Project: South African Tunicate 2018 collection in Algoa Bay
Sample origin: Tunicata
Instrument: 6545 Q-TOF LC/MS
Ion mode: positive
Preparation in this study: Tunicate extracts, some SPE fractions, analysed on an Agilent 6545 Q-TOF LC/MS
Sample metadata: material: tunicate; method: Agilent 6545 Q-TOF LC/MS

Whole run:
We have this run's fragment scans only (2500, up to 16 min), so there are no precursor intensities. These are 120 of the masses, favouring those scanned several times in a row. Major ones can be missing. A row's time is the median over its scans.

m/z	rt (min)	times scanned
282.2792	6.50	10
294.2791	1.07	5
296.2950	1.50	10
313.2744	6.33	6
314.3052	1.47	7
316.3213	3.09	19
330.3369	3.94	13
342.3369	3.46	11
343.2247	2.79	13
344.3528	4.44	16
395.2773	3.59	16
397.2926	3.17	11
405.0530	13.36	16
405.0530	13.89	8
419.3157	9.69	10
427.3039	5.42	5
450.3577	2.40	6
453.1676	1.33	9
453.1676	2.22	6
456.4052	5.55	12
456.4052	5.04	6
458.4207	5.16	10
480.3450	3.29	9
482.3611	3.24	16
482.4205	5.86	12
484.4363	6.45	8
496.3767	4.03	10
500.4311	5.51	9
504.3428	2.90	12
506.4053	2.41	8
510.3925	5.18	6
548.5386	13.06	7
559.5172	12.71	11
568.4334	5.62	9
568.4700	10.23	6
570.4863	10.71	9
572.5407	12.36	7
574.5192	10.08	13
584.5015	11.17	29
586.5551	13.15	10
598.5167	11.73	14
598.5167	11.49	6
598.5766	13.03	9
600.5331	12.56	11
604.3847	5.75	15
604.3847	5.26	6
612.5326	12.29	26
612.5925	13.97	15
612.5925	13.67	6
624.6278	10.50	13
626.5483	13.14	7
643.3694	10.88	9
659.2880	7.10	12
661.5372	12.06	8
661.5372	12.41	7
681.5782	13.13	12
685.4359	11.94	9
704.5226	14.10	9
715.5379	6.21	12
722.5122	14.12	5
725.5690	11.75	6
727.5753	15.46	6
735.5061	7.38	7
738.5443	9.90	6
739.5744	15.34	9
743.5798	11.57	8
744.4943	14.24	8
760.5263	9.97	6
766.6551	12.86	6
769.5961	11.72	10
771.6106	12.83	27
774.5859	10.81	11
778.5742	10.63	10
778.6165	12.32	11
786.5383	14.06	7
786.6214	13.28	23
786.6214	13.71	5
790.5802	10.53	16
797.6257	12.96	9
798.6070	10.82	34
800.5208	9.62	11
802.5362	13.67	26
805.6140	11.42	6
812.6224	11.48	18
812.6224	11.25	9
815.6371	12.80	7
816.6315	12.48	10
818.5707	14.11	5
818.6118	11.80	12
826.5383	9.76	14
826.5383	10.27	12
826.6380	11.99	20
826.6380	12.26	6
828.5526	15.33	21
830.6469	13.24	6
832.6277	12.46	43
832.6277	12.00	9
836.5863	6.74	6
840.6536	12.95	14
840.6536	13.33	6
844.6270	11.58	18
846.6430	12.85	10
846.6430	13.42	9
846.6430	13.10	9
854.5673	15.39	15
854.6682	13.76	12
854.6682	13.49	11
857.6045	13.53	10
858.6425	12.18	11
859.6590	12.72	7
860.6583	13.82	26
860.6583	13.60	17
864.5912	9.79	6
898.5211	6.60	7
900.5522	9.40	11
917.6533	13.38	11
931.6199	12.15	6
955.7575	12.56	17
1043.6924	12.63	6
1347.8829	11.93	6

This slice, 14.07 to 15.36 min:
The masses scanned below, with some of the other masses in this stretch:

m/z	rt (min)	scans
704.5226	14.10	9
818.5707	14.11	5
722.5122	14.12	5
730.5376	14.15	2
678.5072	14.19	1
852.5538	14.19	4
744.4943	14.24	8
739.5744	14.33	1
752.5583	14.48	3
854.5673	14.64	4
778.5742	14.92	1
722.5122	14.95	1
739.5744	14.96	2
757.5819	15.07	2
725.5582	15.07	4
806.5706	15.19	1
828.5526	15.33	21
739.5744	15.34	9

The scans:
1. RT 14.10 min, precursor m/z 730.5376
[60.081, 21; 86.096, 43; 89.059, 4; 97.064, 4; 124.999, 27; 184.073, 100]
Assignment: Assigned product ions: 124.999 C2H6O4P+, 97.064 C6H9O+, 86.096 C5H12N+, 60.081 C3H10N+. Level 3: PC 32:2 | C40H76NO8P | [M+H]+.

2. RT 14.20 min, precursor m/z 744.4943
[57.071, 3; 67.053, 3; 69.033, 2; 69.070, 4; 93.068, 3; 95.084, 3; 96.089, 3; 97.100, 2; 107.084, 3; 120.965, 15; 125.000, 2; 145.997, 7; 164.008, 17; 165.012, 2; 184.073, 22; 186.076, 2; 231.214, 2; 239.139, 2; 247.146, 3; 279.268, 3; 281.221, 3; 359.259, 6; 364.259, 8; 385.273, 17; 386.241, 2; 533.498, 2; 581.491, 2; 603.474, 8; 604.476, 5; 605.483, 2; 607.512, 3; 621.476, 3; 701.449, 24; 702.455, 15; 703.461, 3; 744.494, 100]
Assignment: Ion formula C41H72NNaO7P+; adduct and structure open. Estimated probability 0.95. Likely class: Glycerophospholipids. This ion alone may not settle the call.

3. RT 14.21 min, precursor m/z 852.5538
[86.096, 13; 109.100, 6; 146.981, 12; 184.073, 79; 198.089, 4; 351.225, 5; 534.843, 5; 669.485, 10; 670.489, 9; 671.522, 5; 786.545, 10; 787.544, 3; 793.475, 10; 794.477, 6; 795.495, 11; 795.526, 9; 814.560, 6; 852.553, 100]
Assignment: Assigned product ions: 795.495 C47H72O8P+, 86.096 C5H12N+. Tentatively the lipid PC 42:10;O (C50H80NO9P, [M+H-H2O]+). Estimated probability 0.58.

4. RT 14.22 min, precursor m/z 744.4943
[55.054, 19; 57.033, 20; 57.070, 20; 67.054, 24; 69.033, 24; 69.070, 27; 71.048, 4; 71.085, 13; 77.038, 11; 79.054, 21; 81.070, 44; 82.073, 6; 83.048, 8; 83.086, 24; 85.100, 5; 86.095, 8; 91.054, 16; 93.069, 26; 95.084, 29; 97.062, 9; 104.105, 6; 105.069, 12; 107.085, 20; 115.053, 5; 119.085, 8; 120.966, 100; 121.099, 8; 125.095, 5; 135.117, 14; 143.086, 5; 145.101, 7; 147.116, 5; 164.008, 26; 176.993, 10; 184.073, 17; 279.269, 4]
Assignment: Ion formula C41H72NNaO7P+; adduct and structure open. Estimated probability 0.96. Likely class: Glycerophospholipids. A better scan would help confirm this.

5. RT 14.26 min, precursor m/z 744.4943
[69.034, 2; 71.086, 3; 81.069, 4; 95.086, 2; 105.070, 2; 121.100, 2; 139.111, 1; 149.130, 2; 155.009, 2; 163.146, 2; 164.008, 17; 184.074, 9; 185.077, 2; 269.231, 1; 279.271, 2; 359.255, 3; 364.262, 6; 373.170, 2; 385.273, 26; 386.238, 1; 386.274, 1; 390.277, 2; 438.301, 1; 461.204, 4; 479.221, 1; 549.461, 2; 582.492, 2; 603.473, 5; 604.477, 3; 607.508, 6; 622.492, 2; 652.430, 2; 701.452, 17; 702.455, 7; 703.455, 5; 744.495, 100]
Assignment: Losses from the precursor: C2H8NO4P to 603.473. Ion formula probably C41H72NNaO7P+. Estimated probability 0.74. Likely class: Glycerophospholipids. A better scan would help confirm this.

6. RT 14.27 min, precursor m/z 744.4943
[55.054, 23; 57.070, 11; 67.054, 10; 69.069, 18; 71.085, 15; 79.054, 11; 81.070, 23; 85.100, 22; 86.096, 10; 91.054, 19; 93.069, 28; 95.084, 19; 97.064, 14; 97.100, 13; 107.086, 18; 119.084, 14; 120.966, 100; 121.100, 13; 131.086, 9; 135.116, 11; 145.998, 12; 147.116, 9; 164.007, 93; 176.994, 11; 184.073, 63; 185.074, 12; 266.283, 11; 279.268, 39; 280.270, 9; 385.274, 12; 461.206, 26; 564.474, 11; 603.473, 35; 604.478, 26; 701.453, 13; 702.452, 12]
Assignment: Losses from the precursor: C2H8NO4P to 603.473. Peaks explained: 279.268 C19H35O+, 93.069 C7H9+. Ion formula C41H72NNaO7P+; adduct and structure open. Estimated probability 0.98. Likely class: Glycerophospholipids.

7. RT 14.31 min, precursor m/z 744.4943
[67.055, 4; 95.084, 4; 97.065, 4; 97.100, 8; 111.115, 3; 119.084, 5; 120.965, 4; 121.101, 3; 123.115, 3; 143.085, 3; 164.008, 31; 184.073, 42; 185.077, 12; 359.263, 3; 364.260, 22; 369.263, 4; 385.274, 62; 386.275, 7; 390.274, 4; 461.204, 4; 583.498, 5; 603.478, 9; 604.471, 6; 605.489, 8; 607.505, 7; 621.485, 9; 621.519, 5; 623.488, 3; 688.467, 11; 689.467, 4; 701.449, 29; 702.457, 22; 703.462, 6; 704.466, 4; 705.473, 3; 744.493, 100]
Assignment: Ion formula probably C41H72NNaO7P+. Estimated probability 0.75. Likely class: Glycerophospholipids.

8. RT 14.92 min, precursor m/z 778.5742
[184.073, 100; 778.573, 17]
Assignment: Ion formula probably C45H81NO7P+. Estimated probability 0.81.

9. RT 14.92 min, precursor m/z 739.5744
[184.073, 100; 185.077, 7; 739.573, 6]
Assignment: Tentatively the lipid SM 37:4;O2 (C42H79N2O6P, [M+H]+). A better scan would help confirm this. Estimated probability 0.65.

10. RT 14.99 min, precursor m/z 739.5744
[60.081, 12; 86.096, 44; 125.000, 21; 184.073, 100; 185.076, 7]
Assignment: Peaks explained: 125.000 C2H6O4P+, 86.096 C5H12N+, 60.081 C3H10N+. Tentatively the lipid SM 37:4;O2 (C42H79N2O6P, [M+H]+). Estimated probability 0.58.

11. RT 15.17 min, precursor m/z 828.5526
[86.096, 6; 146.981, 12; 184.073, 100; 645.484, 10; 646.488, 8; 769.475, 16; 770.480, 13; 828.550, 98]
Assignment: Losses from the precursor: C3H9N to 769.475. Peaks explained: 769.475 C43H71NaO8P+, 146.981 C2H5NaO4P+, 86.096 C5H12N+. Ion formula probably C46H80NNaO8P+. Estimated probability 0.89. Likely class: Glycerophospholipids.

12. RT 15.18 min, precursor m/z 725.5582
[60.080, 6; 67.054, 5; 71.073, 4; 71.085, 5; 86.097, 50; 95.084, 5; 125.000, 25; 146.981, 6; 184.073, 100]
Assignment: Assigned product ions: 125.000 C2H6O4P+, 86.097 C5H12N+, 67.054 C5H7+, 60.080 C3H10N+. Likely the lipid SM 36:4;O2 (C41H77N2O6P, [M+H]+). Estimated probability 0.87.

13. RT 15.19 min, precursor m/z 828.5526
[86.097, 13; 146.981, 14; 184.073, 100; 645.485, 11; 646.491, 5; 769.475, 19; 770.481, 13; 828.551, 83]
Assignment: Losses from the precursor: C3H9N to 769.475. Peaks explained: 769.475 C43H71NaO8P+, 146.981 C2H5NaO4P+. Ion formula probably C46H80NNaO8P+. Estimated probability 0.89. Likely class: Glycerophospholipids.

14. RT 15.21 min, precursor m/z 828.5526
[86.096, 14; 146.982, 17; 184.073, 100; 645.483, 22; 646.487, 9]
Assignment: Assigned product ions: 146.982 C2H5NaO4P+, 86.096 C5H12N+. Ion formula probably C46H80NNaO8P+. Estimated probability 0.63. Likely class: Glycerophospholipids.

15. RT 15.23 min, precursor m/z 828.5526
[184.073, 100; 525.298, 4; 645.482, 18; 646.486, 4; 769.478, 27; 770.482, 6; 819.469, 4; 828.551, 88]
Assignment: Losses from the precursor: C3H9N to 769.478. Assigned product ions: 769.478 C43H71NaO8P+, 525.298 C28H46O7P+. Ion formula probably C46H80NNaO8P+. Estimated probability 0.89. Likely class: Glycerophospholipids.

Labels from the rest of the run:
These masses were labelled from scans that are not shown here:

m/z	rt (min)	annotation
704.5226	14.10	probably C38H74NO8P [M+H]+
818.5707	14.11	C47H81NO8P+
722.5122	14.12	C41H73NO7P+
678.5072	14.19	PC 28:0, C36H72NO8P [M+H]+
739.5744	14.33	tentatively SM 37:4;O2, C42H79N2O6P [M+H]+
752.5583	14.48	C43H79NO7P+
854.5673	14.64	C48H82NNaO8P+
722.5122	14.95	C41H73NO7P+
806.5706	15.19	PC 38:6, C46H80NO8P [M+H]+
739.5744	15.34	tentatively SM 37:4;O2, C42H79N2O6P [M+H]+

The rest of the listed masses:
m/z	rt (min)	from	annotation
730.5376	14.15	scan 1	PC 32:2, C40H76NO8P [M+H]+
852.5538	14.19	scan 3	tentatively PC 42:10;O, C50H80NO9P [M+H-H2O]+
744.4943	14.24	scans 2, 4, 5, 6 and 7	probably C41H72NNaO7P+
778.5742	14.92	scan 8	tentatively C45H81NO7P+
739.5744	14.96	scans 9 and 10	tentatively SM 37:4;O2, C42H79N2O6P [M+H]+
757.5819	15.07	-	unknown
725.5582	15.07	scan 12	likely SM 36:4;O2, C41H77N2O6P [M+H]+
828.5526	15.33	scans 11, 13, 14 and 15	tentatively C46H80NNaO8P+